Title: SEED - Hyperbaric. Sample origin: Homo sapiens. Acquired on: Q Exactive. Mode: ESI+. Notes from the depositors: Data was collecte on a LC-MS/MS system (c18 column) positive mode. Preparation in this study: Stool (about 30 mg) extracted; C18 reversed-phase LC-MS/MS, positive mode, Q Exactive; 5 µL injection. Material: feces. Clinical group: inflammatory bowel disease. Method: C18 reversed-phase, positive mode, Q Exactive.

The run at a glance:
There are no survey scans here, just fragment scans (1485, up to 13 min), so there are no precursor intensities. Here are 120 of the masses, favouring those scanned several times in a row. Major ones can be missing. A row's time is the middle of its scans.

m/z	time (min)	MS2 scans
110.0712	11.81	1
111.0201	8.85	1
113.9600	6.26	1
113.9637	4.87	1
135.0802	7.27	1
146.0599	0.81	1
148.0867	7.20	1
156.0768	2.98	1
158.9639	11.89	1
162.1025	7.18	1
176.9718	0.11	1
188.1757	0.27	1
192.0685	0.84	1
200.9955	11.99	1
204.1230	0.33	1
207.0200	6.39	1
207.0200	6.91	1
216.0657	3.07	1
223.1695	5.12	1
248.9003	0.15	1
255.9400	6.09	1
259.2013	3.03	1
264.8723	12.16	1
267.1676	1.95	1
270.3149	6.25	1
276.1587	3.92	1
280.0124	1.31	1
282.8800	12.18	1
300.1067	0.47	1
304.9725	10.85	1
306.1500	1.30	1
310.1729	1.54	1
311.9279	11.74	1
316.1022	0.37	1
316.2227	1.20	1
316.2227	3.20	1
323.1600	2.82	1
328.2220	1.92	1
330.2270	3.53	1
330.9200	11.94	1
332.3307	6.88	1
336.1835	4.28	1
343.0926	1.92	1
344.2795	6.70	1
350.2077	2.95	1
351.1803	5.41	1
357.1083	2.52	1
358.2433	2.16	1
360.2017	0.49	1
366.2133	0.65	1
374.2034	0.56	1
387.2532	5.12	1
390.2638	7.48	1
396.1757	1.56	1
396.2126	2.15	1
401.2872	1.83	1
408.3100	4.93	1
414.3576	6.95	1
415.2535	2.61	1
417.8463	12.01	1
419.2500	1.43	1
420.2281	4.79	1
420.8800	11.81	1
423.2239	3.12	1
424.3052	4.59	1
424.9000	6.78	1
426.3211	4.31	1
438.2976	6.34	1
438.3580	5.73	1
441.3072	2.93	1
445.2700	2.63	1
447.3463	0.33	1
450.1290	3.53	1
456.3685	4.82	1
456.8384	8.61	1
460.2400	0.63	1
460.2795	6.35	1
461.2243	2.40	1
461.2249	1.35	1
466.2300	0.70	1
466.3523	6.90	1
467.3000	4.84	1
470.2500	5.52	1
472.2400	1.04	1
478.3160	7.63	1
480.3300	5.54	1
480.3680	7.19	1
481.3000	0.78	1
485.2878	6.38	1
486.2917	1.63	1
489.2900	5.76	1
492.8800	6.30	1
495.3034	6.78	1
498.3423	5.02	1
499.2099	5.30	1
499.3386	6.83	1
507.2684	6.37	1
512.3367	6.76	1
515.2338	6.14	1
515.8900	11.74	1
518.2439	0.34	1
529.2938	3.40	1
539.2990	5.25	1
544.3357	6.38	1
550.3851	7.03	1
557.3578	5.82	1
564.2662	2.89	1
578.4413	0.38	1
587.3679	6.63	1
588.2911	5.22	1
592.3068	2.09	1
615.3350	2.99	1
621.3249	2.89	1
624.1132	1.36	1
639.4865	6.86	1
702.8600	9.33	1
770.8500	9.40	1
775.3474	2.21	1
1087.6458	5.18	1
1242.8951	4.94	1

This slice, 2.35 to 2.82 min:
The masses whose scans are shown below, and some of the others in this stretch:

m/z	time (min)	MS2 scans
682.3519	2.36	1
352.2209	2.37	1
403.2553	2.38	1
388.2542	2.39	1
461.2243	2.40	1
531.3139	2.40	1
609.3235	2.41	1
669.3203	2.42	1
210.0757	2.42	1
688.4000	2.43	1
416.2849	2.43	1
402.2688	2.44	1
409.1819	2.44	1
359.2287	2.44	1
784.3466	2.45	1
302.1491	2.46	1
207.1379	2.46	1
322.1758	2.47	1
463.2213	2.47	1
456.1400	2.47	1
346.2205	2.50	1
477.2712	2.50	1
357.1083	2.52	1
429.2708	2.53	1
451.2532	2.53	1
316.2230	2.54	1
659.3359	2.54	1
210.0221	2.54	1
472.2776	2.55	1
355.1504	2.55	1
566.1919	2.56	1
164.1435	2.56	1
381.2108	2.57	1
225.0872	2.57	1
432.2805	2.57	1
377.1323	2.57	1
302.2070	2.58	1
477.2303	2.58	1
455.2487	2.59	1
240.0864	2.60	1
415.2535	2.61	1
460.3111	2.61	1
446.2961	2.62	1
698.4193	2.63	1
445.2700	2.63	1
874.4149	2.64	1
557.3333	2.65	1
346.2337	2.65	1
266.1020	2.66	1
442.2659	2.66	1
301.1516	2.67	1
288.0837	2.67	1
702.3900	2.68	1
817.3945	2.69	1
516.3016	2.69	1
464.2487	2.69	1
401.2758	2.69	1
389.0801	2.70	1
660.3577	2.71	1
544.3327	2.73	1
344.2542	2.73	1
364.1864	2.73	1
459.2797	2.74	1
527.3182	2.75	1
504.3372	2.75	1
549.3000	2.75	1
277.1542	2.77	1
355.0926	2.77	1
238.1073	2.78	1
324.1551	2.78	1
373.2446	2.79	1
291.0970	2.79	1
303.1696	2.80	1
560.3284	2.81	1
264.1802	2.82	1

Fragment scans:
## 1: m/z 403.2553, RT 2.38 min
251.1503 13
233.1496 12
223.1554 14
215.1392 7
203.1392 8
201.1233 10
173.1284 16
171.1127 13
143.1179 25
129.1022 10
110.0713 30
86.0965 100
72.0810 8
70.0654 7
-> Likely formula C18H34N4O6 ([M+H]+, ion C18H35N4O6+). Confidence 0.93. Likely class: Polypeptides.
Assigned peaks: m/z 70.0654 C4H8N+; m/z 72.0810 C4H10N+; m/z 86.0965 C5H12N+; m/z 110.0713 C5H8N3+; m/z 129.1022 C6H13N2O+; m/z 143.1179 C7H15N2O+; m/z 171.1127 C8H15N2O2+; m/z 173.1284 C8H17N2O2+; m/z 201.1233 C9H17N2O3+; m/z 203.1392 C9H19N2O3+; m/z 215.1392 C10H19N2O3+ (C8H16N2O3 lost); m/z 223.1554 C11H19N4O+ (C7H16O5 lost); m/z 233.1496 C10H21N2O4+ (C8H14N2O2 lost)

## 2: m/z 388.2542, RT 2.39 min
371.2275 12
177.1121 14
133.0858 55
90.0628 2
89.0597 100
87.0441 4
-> Tentatively Octaethylene glycol, OCCOCCOCCOCCOCCOCCOCCOCCO (C16H34O9, [M+NH4]+). Confidence 0.52. Likely class: Organooxygen compounds.
Assigned peaks: m/z 89.0597 C4H9O2+; m/z 133.0858 C6H13O3+; m/z 177.1121 C8H17O4+; m/z 371.2275 C16H35O9+ (NH3 lost)
Candidates for C16H34O9 [M+NH4]+, with the chance of each: Octaethylene glycol, OCCOCCOCCOCCOCCOCCOCCOCCO: 0.52; something else: 0.48

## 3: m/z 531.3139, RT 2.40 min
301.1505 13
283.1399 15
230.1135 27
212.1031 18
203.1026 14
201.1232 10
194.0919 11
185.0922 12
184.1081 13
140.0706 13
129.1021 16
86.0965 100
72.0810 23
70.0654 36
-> Ion formula probably C23H43N6O8+. This ion alone may not settle the call. Confidence 0.71.
Assigned peaks: m/z 70.0654 C4H8N+; m/z 72.0810 C4H10N+; m/z 86.0965 C5H12N+; m/z 129.1021 C6H13N2O+; m/z 140.0706 C7H10NO2+; m/z 184.1081 C8H14N3O2+; m/z 185.0922 C8H13N2O3+; m/z 194.0919 C9H12N3O2+; m/z 201.1232 C9H17N2O3+; m/z 203.1026 C8H15N2O4+; m/z 212.1031 C9H14N3O3+; m/z 230.1135 C9H16N3O4+; m/z 301.1505 C12H21N4O5+

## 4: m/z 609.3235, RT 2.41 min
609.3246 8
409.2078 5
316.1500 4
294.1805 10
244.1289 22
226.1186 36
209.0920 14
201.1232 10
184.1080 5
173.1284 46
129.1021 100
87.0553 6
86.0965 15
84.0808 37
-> Likely formula C28H44N6O9 ([M+H]+, ion C28H45N6O9+). Confidence 0.98.
Assigned peaks: m/z 84.0808 C5H10N+; m/z 86.0965 C5H12N+; m/z 87.0553 C3H7N2O+; m/z 129.1021 C6H13N2O+; m/z 173.1284 C8H17N2O2+; m/z 184.1080 C8H14N3O2+; m/z 201.1232 C9H17N2O3+; m/z 209.0920 C10H13N2O3+; m/z 226.1186 C10H16N3O3+; m/z 244.1289 C10H18N3O4+; m/z 294.1805 C15H24N3O3+; m/z 409.2078 C19H29N4O6+; m/z 609.3246 C28H45N6O9+ precursor

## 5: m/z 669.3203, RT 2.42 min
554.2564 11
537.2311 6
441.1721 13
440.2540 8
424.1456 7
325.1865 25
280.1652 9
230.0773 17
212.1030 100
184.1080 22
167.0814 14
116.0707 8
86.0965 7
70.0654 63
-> Likely formula C28H44N8O11 ([M+H]+, ion C28H45N8O11+). Confidence 1.00. Likely class: Polypeptides.
Assigned peaks: m/z 70.0654 C4H8N+; m/z 86.0965 C5H12N+; m/z 116.0707 C5H10NO2+; m/z 167.0814 C8H11N2O2+; m/z 184.1080 C8H14N3O2+; m/z 212.1030 C9H14N3O3+; m/z 230.0773 C8H12N3O5+; m/z 280.1652 C14H22N3O3+; m/z 424.1456 C17H22N5O8+; m/z 441.1721 C17H25N6O8+; m/z 554.2564 C23H36N7O9+ (C5H9NO2 lost)

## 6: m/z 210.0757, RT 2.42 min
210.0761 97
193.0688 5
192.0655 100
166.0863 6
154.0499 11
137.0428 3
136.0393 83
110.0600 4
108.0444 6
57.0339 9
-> Likely 2-hydroxy-5-(propanoylamino)benzoic acid, CCC(=O)Nc1ccc(O)c(C(=O)O)c1 (C10H11NO4, [M+H]+). Confidence 0.75. Likely class: Benzene and substituted derivatives.
Assigned peaks: m/z 57.0339 C3H5O+ (C7H7NO3 lost); m/z 108.0444 C6H6NO+ (C4H6O3 lost); m/z 110.0600 C6H8NO+ (C4H4O3 lost); m/z 136.0393 C7H6NO2+ (C3H6O2 lost); m/z 154.0499 C7H8NO3+ (C3H4O lost); m/z 166.0863 C9H12NO2+ (CO2 lost); m/z 192.0655 C10H10NO3+ (H2O lost); m/z 210.0761 C10H12NO4+ precursor
Candidates for C10H11NO4 [M+H]+, with the chance of each: 2-hydroxy-5-(propanoylamino)benzoic acid, CCC(=O)Nc1ccc(O)c(C(=O)O)c1: 0.75; 5-amino-2-hydroxy-3-propanoylbenzoic acid, CCC(=O)c1cc(N)cc(C(=O)O)c1O: 0.05; something else: 0.20

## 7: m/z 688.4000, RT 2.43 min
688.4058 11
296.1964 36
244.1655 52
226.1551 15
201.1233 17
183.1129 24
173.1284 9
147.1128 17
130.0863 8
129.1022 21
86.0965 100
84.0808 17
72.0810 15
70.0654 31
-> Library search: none. Tentative formulas, best first: C33H58N3O12+, score 0.09. Low-mass fragments fit 173.1284 C8H17N2O2+, 147.1128 C6H15N2O2+, 130.0863 C6H12NO2+, 129.1022 C6H13N2O+, 86.0965 C5H12N+, 84.0808 C5H10N+, 72.0810 C4H10N+, 70.0654 C4H8N+.

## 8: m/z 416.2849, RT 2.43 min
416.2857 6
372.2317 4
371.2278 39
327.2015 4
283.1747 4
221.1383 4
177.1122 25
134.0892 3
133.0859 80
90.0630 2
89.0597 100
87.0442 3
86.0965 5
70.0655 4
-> Likely formula C18H38O9 ([M+NH4]+, ion C18H42NO9+). Confidence 0.84. Likely class: Organooxygen compounds.
Assigned peaks: m/z 89.0597 C4H9O2+; m/z 133.0859 C6H13O3+; m/z 177.1122 C8H17O4+; m/z 221.1383 C10H21O5+; m/z 283.1747 C12H27O7+ (C6H15NO2 lost); m/z 371.2278 C16H35O9+ (C2H7N lost); m/z 416.2857 C18H42NO9+ precursor
Candidates for C18H38O9 [M+NH4]+, with the chance of each: 3,6,9,12,15,18,21,24-octaoxahexacosan-1-ol, CCOCCOCCOCCOCCOCCOCCOCCOCCO: 0.41; something else: 0.59

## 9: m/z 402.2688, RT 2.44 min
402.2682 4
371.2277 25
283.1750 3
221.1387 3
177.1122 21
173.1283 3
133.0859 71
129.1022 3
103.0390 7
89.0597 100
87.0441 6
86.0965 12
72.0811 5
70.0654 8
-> Likely formula C17H36O9 ([M+NH4]+, ion C17H40NO9+). Confidence 0.95. Likely class: Organooxygen compounds.
Assigned peaks: m/z 87.0441 C4H7O2+; m/z 89.0597 C4H9O2+; m/z 103.0390 C4H7O3+; m/z 133.0859 C6H13O3+; m/z 177.1122 C8H17O4+; m/z 371.2277 C16H35O9+ (CH5N lost); m/z 402.2682 C17H40NO9+ precursor
Candidates for C17H36O9 [M+NH4]+, with the chance of each: COCCOCCOCCOCCOCCOCCOCCOCCO: 0.23; OCCOCCOCCOCCCOCCOCCOCCOCCO (in silico): 0.06; OCCOCCOCCCOCCOCCOCCOCCOCCO (in silico): 0.03; something else: 0.68

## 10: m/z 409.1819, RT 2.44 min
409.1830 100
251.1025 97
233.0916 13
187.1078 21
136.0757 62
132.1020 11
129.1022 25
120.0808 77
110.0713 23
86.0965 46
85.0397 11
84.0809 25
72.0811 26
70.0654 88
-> Comes out with scan 2, and the two masses fit one molecule, C16H34O9, as [M+NH4]+ there and [M+K]+ here. From this scan alone: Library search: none. Formula: undetermined. Low-mass fragments fit 136.0757 C8H10NO+, 132.1020 C6H14NO2+, 129.1022 C6H13N2O+, 120.0808 C8H10N+, 110.0713 C5H8N3+, 86.0965 C5H12N+, 85.0397 C3H5N2O+, 84.0809 C5H10N+, 72.0811 C4H10N+, 70.0654 C4H8N+.

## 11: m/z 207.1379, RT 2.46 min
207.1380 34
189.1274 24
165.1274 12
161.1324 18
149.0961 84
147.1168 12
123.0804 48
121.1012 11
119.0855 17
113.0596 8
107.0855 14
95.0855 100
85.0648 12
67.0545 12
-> Ion formula C13H19O2+; adduct and structure open. Confidence 1.00.
Assigned peaks: m/z 67.0545 C5H7+ (C8H12O2 lost); m/z 85.0648 C5H9O+ (C8H10O lost); m/z 95.0855 C7H11+ (C6H8O2 lost); m/z 107.0855 C8H11+ (C5H8O2 lost); m/z 113.0596 C6H9O2+ (C7H10 lost); m/z 119.0855 C9H11+ (C4H8O2 lost); m/z 121.1012 C9H13+ (C4H6O2 lost); m/z 123.0804 C8H11O+ (C5H8O lost); m/z 147.1168 C11H15+ (C2H4O2 lost); m/z 149.0961 C10H13O+ (C3H6O lost); m/z 161.1324 C12H17+ (CH2O2 lost); m/z 165.1274 C11H17O+ (C2H2O lost); m/z 189.1274 C13H17O+ (H2O lost); m/z 207.1380 C13H19O2+ precursor

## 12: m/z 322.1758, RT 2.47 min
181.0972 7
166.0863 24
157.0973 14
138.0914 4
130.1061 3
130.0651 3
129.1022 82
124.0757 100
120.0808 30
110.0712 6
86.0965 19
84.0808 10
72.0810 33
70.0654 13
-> Likely formula C16H23N3O4 ([M+H]+, ion C16H24N3O4+). Confidence 0.97.
Assigned peaks: m/z 70.0654 C4H8N+; m/z 72.0810 C4H10N+; m/z 84.0808 C5H10N+; m/z 86.0965 C5H12N+; m/z 110.0712 C5H8N3+; m/z 120.0808 C8H10N+; m/z 124.0757 C7H10NO+ (C9H14N2O3 lost); m/z 129.1022 C6H13N2O+ (C10H11NO3 lost); m/z 157.0973 C7H13N2O2+ (C9H11NO2 lost); m/z 166.0863 C9H12NO2+ (C7H12N2O2 lost); m/z 181.0972 C9H13N2O2+ (C7H11NO2 lost)
Candidates for C16H23N3O4 [M+H]+, with the chance of each: Val-Gly-Phe, CC(C)C(N)C(=O)NCC(=O)NC(Cc1ccccc1)C(=O)O: 0.48; something else: 0.52

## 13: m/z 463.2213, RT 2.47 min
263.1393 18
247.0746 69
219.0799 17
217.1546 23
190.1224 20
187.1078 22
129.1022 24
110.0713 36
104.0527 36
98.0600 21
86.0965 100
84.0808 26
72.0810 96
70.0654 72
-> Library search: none. Tentative formulas, best first: C19H35N4O7S+, score 0.18. Low-mass fragments fit 129.1022 C6H13N2O+, 110.0713 C5H8N3+, 98.0600 C5H8NO+, 86.0965 C5H12N+, 84.0808 C5H10N+, 72.0810 C4H10N+, 70.0654 C4H8N+.

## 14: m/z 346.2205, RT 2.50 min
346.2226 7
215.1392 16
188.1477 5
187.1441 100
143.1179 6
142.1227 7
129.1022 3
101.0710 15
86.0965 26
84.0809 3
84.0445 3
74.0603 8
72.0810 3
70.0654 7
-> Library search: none. Formula: undetermined. Low-mass fragments fit 143.1179 C7H15N2O+, 142.1227 C8H16NO+, 101.0710 C4H9N2O+, 86.0965 C5H12N+, 74.0603 C3H8NO+, 70.0654 C4H8N+.

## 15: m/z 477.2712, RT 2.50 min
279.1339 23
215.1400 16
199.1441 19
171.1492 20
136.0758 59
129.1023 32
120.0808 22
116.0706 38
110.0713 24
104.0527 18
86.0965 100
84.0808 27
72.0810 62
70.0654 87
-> Likely formula C24H36N4O6 ([M+H]+, ion C24H37N4O6+). Confidence 0.95. Likely class: Polypeptides.
Assigned peaks: m/z 70.0654 C4H8N+; m/z 72.0810 C4H10N+; m/z 84.0808 C5H10N+; m/z 86.0965 C5H12N+; m/z 110.0713 C5H8N3+; m/z 116.0706 C5H10NO2+; m/z 120.0808 C8H10N+; m/z 129.1023 C6H13N2O+; m/z 136.0758 C8H10NO+; m/z 171.1492 C9H19N2O+; m/z 199.1441 C10H19N2O2+; m/z 215.1400 C10H19N2O3+; m/z 279.1339 C14H19N2O4+ (C10H18N2O2 lost)
Candidates for C24H36N4O6 [M+H]+, with the chance of each: CC(C)C(N)C(=O)NC(C(=O)NC(Cc1ccc(O)cc1)C(=O)N1CCCC1C(=O)O)C(C)C (in silico): 0.19; something else: 0.81

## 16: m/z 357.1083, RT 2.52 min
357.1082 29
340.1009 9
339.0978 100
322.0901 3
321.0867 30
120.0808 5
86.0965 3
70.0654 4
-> Likely formula C18H16N2O6 ([M+H]+, ion C18H17N2O6+). Confidence 0.83.
Assigned peaks: m/z 120.0808 C8H10N+; m/z 321.0867 C18H13N2O4+ (2 H2O lost); m/z 339.0978 C18H15N2O5+ (H2O lost); m/z 357.1082 C18H17N2O6+ precursor

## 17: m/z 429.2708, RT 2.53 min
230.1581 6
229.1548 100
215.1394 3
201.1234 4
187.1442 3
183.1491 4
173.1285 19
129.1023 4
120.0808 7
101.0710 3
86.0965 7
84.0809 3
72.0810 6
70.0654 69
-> Likely formula C20H36N4O6 ([M+H]+, ion C20H37N4O6+). Confidence 0.99.
Assigned peaks: m/z 70.0654 C4H8N+; m/z 72.0810 C4H10N+; m/z 86.0965 C5H12N+; m/z 120.0808 C8H10N+; m/z 129.1023 C6H13N2O+; m/z 173.1285 C8H17N2O2+; m/z 201.1234 C9H17N2O3+; m/z 229.1548 C11H21N2O3+
Candidates for C20H36N4O6 [M+H]+, with the chance of each: CCC(C)C(NC(=O)C1CCCN1C(=O)C(NC(=O)C(N)C(C)O)C(C)C)C(=O)O (in silico): 0.09; CC(C)CC(NC(=O)C1CCCN1C(=O)C(NC(=O)C(N)C(C)O)C(C)C)C(=O)O (in silico): 0.03; something else: 0.88

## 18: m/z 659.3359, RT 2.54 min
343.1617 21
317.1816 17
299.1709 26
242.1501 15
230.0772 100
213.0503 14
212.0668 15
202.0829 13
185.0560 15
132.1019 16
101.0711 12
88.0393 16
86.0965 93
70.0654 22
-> Likely formula C27H46N8O11 ([M+H]+, ion C27H47N8O11+). Confidence 0.99. Likely class: Polypeptides.
Assigned peaks: m/z 70.0654 C4H8N+; m/z 86.0965 C5H12N+; m/z 88.0393 C3H6NO2+; m/z 101.0711 C4H9N2O+; m/z 132.1019 C6H14NO2+; m/z 185.0560 C7H9N2O4+; m/z 212.0668 C8H10N3O4+; m/z 213.0503 C8H9N2O5+; m/z 230.0772 C8H12N3O5+; m/z 242.1501 C11H20N3O3+; m/z 317.1816 C13H25N4O5+

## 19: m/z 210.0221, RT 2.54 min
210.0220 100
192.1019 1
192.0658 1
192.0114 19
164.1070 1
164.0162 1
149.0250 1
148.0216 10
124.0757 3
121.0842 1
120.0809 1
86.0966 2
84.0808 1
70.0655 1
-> Likely formula C9H7NO3S ([M+H]+, ion C9H8NO3S+). Confidence 0.79.
Assigned peaks: m/z 148.0216 C8H6NS+ (CH2O3 lost); m/z 164.0162 C8H6NOS+ (CH2O2 lost); m/z 192.0114 C9H6NO2S+ (H2O lost); m/z 210.0220 C9H8NO3S+ precursor

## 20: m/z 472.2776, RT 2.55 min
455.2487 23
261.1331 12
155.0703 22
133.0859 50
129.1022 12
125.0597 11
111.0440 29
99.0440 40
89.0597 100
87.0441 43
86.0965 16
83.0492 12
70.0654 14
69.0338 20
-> Likely formula C20H38O11 ([M+NH4]+, ion C20H42NO11+). Confidence 0.97.
Assigned peaks: m/z 69.0338 C4H5O+; m/z 83.0492 C5H7O+; m/z 87.0441 C4H7O2+; m/z 89.0597 C4H9O2+; m/z 99.0440 C5H7O2+; m/z 111.0440 C6H7O2+; m/z 125.0597 C7H9O2+; m/z 133.0859 C6H13O3+; m/z 155.0703 C8H11O3+; m/z 455.2487 C20H39O11+ (NH3 lost)
Candidates for C20H38O11 [M+NH4]+, with the chance of each: OCCOCCOCCOCCOC1COC2C(OCCOCCOCCO)COC12 (in silico): 0.12; OCCOCCOCCOCCOC=COC=COCCOCCOCCOCCO (in silico): 0.03; something else: 0.85

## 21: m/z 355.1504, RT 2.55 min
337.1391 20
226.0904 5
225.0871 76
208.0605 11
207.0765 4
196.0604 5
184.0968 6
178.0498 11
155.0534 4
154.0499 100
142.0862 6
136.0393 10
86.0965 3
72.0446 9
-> Likely formula C16H22N2O7 ([M+H]+, ion C16H23N2O7+). Confidence 0.98.
Assigned peaks: m/z 72.0446 C3H6NO+; m/z 136.0393 C7H6NO2+; m/z 142.0862 C7H12NO2+; m/z 154.0499 C7H8NO3+; m/z 178.0498 C9H8NO3+ (C7H15NO4 lost); m/z 184.0968 C9H14NO3+ (C7H9NO4 lost); m/z 196.0604 C9H10NO4+ (C7H13NO3 lost); m/z 207.0765 C10H11N2O3+ (C6H12O4 lost); m/z 208.0605 C10H10NO4+ (C6H13NO3 lost); m/z 225.0871 C10H13N2O4+ (C6H10O3 lost); m/z 337.1391 C16H21N2O6+ (H2O lost)

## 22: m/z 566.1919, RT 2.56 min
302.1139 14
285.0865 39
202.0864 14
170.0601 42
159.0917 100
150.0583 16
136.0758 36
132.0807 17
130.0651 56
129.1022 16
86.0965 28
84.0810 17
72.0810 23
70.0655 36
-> Likely formula C24H31N5O9S ([M+H]+, ion C24H32N5O9S+). Confidence 0.97. Likely class: Polypeptides.
Assigned peaks: m/z 70.0655 C4H8N+; m/z 72.0810 C4H10N+; m/z 84.0810 C5H10N+; m/z 86.0965 C5H12N+; m/z 129.1022 C6H13N2O+; m/z 130.0651 C9H8N+; m/z 132.0807 C9H10N+; m/z 136.0758 C8H10NO+; m/z 150.0583 C5H12NO2S+; m/z 159.0917 C10H11N2+; m/z 202.0864 C12H12NO2+
Candidates for C24H31N5O9S [M+H]+, with the chance of each: CSCCC(NC(=O)C(CC(=O)O)NC(=O)C(CC(=O)O)NC(=O)C(N)Cc1c[nH]c2ccccc12)C(=O)O (in silico): 0.22; something else: 0.78

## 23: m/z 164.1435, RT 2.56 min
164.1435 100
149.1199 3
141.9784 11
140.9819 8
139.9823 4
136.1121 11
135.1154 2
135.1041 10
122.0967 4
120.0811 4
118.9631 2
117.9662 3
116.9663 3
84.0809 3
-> Likely formula C11H17N ([M+H]+, ion C11H18N+). Confidence 0.93.
Assigned peaks: m/z 84.0809 C5H10N+ (C6H8 lost); m/z 120.0811 C8H10N+ (C3H8 lost); m/z 122.0967 C8H12N+ (C3H6 lost); m/z 135.1041 C9H13N+•; m/z 136.1121 C9H14N+ (C2H4 lost); m/z 149.1199 C10H15N+•; m/z 164.1435 C11H18N+ precursor

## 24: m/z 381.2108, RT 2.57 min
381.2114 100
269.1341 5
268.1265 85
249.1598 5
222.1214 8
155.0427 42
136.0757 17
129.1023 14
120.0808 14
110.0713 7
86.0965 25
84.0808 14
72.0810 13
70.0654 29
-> Likely formula C16H30N4O5 ([M+Na]+, ion C16H30N4NaO5+). Confidence 0.90.
Assigned peaks: m/z 70.0654 C4H8N+; m/z 72.0810 C4H10N+; m/z 84.0808 C5H10N+; m/z 86.0965 C5H12N+; m/z 110.0713 C5H8N3+; m/z 120.0808 C8H10N+; m/z 129.1023 C6H13N2O+; m/z 136.0757 C8H10NO+; m/z 155.0427 C4H8N2NaO3+; m/z 222.1214 C9H17N3NaO2+ (C7H13NO3 lost); m/z 249.1598 C14H21N2O2+; m/z 268.1265 C10H19N3NaO4+ (C6H11NO lost); m/z 381.2114 C16H30N4NaO5+ precursor

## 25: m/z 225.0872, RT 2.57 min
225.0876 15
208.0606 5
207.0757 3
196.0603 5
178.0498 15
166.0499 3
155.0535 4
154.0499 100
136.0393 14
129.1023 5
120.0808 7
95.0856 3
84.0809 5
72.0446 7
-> Ion formula C10H13N2O4+; adduct and structure open. Confidence 1.00. Likely class: Benzene and substituted derivatives.
Assigned peaks: m/z 72.0446 C3H6NO+ (C7H7NO3 lost); m/z 84.0809 C5H10N+ (C5H3NO4 lost); m/z 120.0808 C8H10N+ (C2H3NO4 lost); m/z 136.0393 C7H6NO2+ (C3H7NO2 lost); m/z 154.0499 C7H8NO3+ (C3H5NO lost); m/z 178.0498 C9H8NO3+ (CH5NO lost); m/z 196.0603 C9H10NO4+ (CH3N lost); m/z 208.0606 C10H10NO4+ (NH3 lost); m/z 225.0876 C10H13N2O4+ precursor

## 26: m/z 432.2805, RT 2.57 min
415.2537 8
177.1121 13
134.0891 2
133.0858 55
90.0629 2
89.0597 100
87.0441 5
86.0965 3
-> Likely Nonaethylene glycol, OCCOCCOCCOCCOCCOCCOCCOCCOCCO (C18H38O10, [M+NH4]+). Confidence 0.88. Likely class: Organooxygen compounds.
Assigned peaks: m/z 87.0441 C4H7O2+; m/z 89.0597 C4H9O2+; m/z 133.0858 C6H13O3+; m/z 177.1121 C8H17O4+; m/z 415.2537 C18H39O10+ (NH3 lost)
Candidates for C18H38O10 [M+NH4]+, with the chance of each: Nonaethylene glycol, OCCOCCOCCOCCOCCOCCOCCOCCOCCO: 0.88; something else: 0.12

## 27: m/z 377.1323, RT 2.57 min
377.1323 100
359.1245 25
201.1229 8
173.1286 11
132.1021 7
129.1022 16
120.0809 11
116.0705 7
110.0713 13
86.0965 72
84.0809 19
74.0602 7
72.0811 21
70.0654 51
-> Elutes with scan 21, and together they fit one molecule, C16H22N2O7, as [M+H]+ there and [M+Na]+ here. The ion is then C16H22N2NaO7+.
Assigned peaks: m/z 70.0654 C4H8N+; m/z 72.0811 C4H10N+; m/z 74.0602 C3H8NO+; m/z 84.0809 C5H10N+; m/z 86.0965 C5H12N+; m/z 116.0705 C5H10NO2+; m/z 120.0809 C8H10N+; m/z 129.1022 C6H13N2O+; m/z 132.1021 C6H14NO2+; m/z 173.1286 C8H17N2O2+; m/z 201.1229 C9H17N2O3+ (C7H5NaO4 lost); m/z 377.1323 C16H22N2NaO7+ precursor

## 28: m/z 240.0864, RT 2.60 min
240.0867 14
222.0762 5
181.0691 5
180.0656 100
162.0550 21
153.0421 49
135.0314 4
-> Likely formula C11H13NO5 ([M+H]+, ion C11H14NO5+). Confidence 1.00. Likely class: Carboxylic acids and derivatives.
Assigned peaks: m/z 153.0421 C7H7NO3+•; m/z 162.0550 C9H8NO2+ (C2H6O3 lost); m/z 180.0656 C9H10NO3+ (C2H4O2 lost); m/z 222.0762 C11H12NO4+ (H2O lost); m/z 240.0867 C11H14NO5+ precursor
Candidates for C11H13NO5 [M+H]+, with the chance of each: COC(=O)C(C)Nc1cc(C(=O)O)ccc1O (in silico): 0.20; something else: 0.80

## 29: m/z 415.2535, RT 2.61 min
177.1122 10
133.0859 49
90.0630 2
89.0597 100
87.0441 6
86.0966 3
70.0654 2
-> Elutes with scan 26, and the two masses fit one molecule, C18H38O10, as [M+NH4]+ there and [M+H]+ here. Formula C18H38O10, ion [M+H]+. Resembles Nonaethylene glycol (OCCOCCOCCOCCOCCOCCOCCOCCOCCO) but not peak for peak; possibly an isomer. Compound class: Organic oxygen compounds / Organooxygen compounds.
Assigned peaks: m/z 87.0441 C4H7O2+; m/z 89.0597 C4H9O2+; m/z 133.0859 C6H13O3+; m/z 177.1122 C8H17O4+

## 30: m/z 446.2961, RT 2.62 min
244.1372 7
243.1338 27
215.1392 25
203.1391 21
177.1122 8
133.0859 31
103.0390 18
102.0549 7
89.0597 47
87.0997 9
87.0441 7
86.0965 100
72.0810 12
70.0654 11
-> Ion formula C19H44NO10+; adduct and structure open. Confidence 0.96. Likely class: Organooxygen compounds. A better scan would help confirm this.
Assigned peaks: m/z 87.0441 C4H7O2+; m/z 89.0597 C4H9O2+; m/z 103.0390 C4H7O3+; m/z 133.0859 C6H13O3+; m/z 177.1122 C8H17O4+

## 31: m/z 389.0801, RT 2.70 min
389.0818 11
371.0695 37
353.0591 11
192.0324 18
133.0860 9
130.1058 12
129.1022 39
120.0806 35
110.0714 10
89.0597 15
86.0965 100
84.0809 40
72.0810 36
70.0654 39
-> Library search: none. Tentative formulas, best first: C18H17N2O6S+, score 0.68; C21H14ClN4O2+, score 0.31. The first would be C18H16N2O6S as [M+H]+. Assuming C18H17N2O6S+: assigned product ions: 371.0695 C18H15N2O5S+, 353.0591 C18H13N2O4S+, 192.0324 C6H10NO4S+, 120.0806 C8H10N+, 89.0597 C4H9O2+, 84.0809 C5H10N+, 72.0810 C4H10N+, 70.0654 C4H8N+. Losses from the precursor: H2O to 371.0695, 2 H2O to 353.0591.

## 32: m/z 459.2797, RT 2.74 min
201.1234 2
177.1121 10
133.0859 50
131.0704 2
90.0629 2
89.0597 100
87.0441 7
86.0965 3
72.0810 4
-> C20H42O11, seen as [M+H]+; assigned to decaethylene glycol, OCCOCCOCCOCCOCCOCCOCCOCCOCCOCCO. Confidence 0.91. Likely class: Organooxygen compounds.
Assigned peaks: m/z 87.0441 C4H7O2+; m/z 89.0597 C4H9O2+; m/z 133.0859 C6H13O3+; m/z 177.1121 C8H17O4+
Candidates for C20H42O11 [M+H]+, with the chance of each: decaethylene glycol, OCCOCCOCCOCCOCCOCCOCCOCCOCCOCCO: 0.91; something else: 0.09

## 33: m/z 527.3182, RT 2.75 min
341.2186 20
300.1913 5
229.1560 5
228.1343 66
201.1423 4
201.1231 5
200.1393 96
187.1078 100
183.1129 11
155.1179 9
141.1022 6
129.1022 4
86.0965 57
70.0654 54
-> Likely formula C24H42N6O7 ([M+H]+, ion C24H43N6O7+). Confidence 0.95. Likely class: Polypeptides.
Assigned peaks: m/z 70.0654 C4H8N+; m/z 86.0965 C5H12N+; m/z 141.1022 C7H13N2O+; m/z 155.1179 C8H15N2O+; m/z 183.1129 C9H15N2O2+; m/z 187.1078 C8H15N2O3+; m/z 200.1393 C9H18N3O2+; m/z 201.1231 C9H17N2O3+; m/z 228.1343 C10H18N3O3+; m/z 300.1913 C14H26N3O4+; m/z 341.2186 C16H29N4O4+ (C8H14N2O3 lost)

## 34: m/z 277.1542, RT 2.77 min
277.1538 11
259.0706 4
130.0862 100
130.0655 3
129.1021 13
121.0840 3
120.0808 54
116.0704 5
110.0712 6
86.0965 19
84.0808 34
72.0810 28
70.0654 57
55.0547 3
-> Likely formula C15H20N2O3 ([M+H]+, ion C15H21N2O3+). Confidence 0.91. Likely class: Carboxylic acids and derivatives.
Assigned peaks: m/z 70.0654 C4H8N+; m/z 72.0810 C4H10N+; m/z 84.0808 C5H10N+ (C10H11NO3 lost); m/z 86.0965 C5H12N+ (C10H9NO3 lost); m/z 116.0704 C5H10NO2+ (C10H11NO lost); m/z 120.0808 C8H10N+ (C7H11NO3 lost); m/z 129.1021 C6H13N2O+ (C9H8O2 lost); m/z 130.0862 C6H12NO2+ (C9H9NO lost); m/z 277.1538 C15H21N2O3+ precursor
Candidates for C15H20N2O3 [M+H]+, with the chance of each: COC(=O)C1CCCN1C(=O)C(N)Cc1ccccc1 (in silico): 0.14; something else: 0.86

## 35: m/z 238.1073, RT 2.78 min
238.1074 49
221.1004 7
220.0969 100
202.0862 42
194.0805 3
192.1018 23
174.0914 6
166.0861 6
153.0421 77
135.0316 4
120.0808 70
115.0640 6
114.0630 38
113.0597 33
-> Likely formula C12H15NO4 ([M+H]+, ion C12H16NO4+). Confidence 0.97.
Assigned peaks: m/z 113.0597 C6H9O2+ (C6H7NO2 lost); m/z 120.0808 C8H10N+ (C4H6O4 lost); m/z 153.0421 C7H7NO3+•; m/z 166.0861 C9H12NO2+ (C3H4O2 lost); m/z 174.0914 C11H12NO+ (CH2O2 + H2O lost); m/z 192.1018 C11H14NO2+ (CH2O2 lost); m/z 202.0862 C12H12NO2+ (2 H2O lost); m/z 220.0969 C12H14NO3+ (H2O lost); m/z 238.1074 C12H16NO4+ precursor

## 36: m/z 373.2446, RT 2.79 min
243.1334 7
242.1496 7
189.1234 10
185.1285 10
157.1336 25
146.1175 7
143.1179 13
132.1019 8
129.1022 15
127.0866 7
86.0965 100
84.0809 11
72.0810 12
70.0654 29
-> Likely formula C17H32N4O5 ([M+H]+, ion C17H33N4O5+). Confidence 0.95. Likely class: Polypeptides.
Assigned peaks: m/z 70.0654 C4H8N+; m/z 72.0810 C4H10N+; m/z 84.0809 C5H10N+; m/z 86.0965 C5H12N+; m/z 127.0866 C6H11N2O+; m/z 129.1022 C6H13N2O+; m/z 132.1019 C6H14NO2+; m/z 143.1179 C7H15N2O+; m/z 146.1175 C7H16NO2+; m/z 157.1336 C8H17N2O+; m/z 185.1285 C9H17N2O2+ (C8H16N2O3 lost); m/z 189.1234 C8H17N2O3+ (C9H16N2O2 lost); m/z 242.1496 C11H20N3O3+ (C6H13NO2 lost); m/z 243.1334 C11H19N2O4+ (C6H14N2O lost)

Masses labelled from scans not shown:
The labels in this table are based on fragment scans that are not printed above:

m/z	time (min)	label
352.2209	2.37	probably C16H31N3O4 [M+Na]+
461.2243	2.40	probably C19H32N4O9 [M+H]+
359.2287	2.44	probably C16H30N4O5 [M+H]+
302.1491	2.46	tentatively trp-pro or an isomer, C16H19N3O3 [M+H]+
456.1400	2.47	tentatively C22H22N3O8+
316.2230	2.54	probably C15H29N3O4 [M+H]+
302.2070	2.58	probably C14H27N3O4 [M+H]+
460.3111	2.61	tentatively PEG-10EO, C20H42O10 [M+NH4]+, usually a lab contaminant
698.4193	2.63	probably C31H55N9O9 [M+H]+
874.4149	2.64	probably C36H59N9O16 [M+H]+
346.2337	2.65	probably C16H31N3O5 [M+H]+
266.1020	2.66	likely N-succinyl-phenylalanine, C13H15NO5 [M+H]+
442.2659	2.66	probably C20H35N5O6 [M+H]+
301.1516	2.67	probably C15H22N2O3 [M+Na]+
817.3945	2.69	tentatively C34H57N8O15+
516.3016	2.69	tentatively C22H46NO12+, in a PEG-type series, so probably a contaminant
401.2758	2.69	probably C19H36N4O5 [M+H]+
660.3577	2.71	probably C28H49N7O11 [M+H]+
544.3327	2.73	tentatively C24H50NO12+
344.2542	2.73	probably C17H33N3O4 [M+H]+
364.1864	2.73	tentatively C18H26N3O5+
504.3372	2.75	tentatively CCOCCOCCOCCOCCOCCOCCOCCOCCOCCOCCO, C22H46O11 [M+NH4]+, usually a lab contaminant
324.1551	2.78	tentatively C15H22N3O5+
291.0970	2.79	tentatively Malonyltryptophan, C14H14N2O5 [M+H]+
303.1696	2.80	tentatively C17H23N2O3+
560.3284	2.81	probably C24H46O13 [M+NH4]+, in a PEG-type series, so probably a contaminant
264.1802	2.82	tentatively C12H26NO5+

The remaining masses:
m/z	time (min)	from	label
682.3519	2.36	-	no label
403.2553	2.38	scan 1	probably C18H34N4O6 [M+H]+
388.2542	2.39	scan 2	tentatively Octaethylene glycol, C16H34O9 [M+NH4]+, usually a lab contaminant
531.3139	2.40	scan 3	tentatively C23H43N6O8+
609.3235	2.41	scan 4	probably C28H44N6O9 [M+H]+
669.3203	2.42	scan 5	probably C28H44N8O11 [M+H]+
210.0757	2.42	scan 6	likely 2-hydroxy-5-(propanoylamino)benzoic acid, C10H11NO4 [M+H]+
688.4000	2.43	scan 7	no label
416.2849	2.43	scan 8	probably C18H38O9 [M+NH4]+, in a PEG-type series, so probably a contaminant
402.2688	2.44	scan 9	probably C17H36O9 [M+NH4]+
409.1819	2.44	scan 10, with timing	probably [M+K]+ of the molecule that gives 388.2542 (tentatively Octaethylene glycol), usually a lab contaminant
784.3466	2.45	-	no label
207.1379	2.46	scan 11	C13H19O2+
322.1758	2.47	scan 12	probably C16H23N3O4 [M+H]+
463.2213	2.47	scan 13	no label
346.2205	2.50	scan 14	no label
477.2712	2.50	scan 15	probably C24H36N4O6 [M+H]+
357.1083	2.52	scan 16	probably C18H16N2O6 [M+H]+
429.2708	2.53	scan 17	probably C20H36N4O6 [M+H]+
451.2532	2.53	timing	probably [M+Na]+ of the molecule that gives 429.2708 (C20H36N4O6)
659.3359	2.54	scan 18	probably C27H46N8O11 [M+H]+
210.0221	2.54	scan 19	probably C9H7NO3S [M+H]+
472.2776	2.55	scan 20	probably C20H38O11 [M+NH4]+
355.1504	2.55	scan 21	probably C16H22N2O7 [M+H]+
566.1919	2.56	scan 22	probably C24H31N5O9S [M+H]+
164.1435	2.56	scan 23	probably C11H17N [M+H]+
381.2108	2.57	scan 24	probably C16H30N4O5 [M+Na]+
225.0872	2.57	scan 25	C10H13N2O4+
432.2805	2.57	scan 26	likely Nonaethylene glycol, C18H38O10 [M+NH4]+, usually a lab contaminant
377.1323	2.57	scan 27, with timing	probably [M+Na]+ of the molecule that gives 355.1504 (C16H22N2O7)
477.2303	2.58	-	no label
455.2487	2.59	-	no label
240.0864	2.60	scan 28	probably C11H13NO5 [M+H]+
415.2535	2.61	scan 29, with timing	probably [M+H]+ of the molecule that gives 432.2805 (likely Nonaethylene glycol), usually a lab contaminant
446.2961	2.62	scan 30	probably C19H44NO10+
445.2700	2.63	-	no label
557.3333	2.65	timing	probably [2M+H]+ of the molecule that gives 301.1516 (C15H22N2O3)
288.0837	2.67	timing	probably [M+Na]+ of the molecule that gives 266.1020 (likely N-succinyl-phenylalanine)
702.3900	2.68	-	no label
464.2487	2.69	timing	probably [M+Na]+ of the molecule that gives 442.2659 (C20H35N5O6)
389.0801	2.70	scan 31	no label
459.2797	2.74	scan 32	decaethylene glycol, C20H42O11 [M+H]+, usually a lab contaminant
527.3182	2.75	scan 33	probably C24H42N6O7 [M+H]+
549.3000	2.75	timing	probably [M+Na]+ of the molecule that gives 527.3182 (C24H42N6O7)
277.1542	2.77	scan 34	probably C15H20N2O3 [M+H]+
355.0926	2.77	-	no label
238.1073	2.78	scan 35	probably C12H15NO4 [M+H]+
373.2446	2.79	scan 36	probably C17H32N4O5 [M+H]+

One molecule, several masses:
- At 2.39 min, 2 masses probably come from one molecule, tentatively Octaethylene glycol (C16H34O9), usually a lab contaminant: 388.2542 [M+NH4]+ and 409.1819 [M+K]+.
- At 2.53 min, 2 masses probably come from one molecule, C20H36N4O6: 429.2708 [M+H]+ and 451.2532 [M+Na]+.
- At 2.55 min, 2 masses probably come from one molecule, C16H22N2O7: 355.1504 [M+H]+ and 377.1323 [M+Na]+.
- At 2.57 min, 2 masses probably come from one molecule, likely Nonaethylene glycol (C18H38O10), usually a lab contaminant: 432.2805 [M+NH4]+ and 415.2535 [M+H]+.
- At 2.66 min, 2 masses probably come from one molecule, likely N-succinyl-phenylalanine (C13H15NO5): 266.1020 [M+H]+ and 288.0837 [M+Na]+.
- At 2.66 min, 2 masses probably come from one molecule, C20H35N5O6: 442.2659 [M+H]+ and 464.2487 [M+Na]+.
- At 2.67 min, 2 masses probably come from one molecule, C15H22N2O3: 301.1516 [M+Na]+ and 557.3333 [2M+H]+.
- At 2.75 min, 2 masses probably come from one molecule, C24H42N6O7: 527.3182 [M+H]+ and 549.3000 [M+Na]+.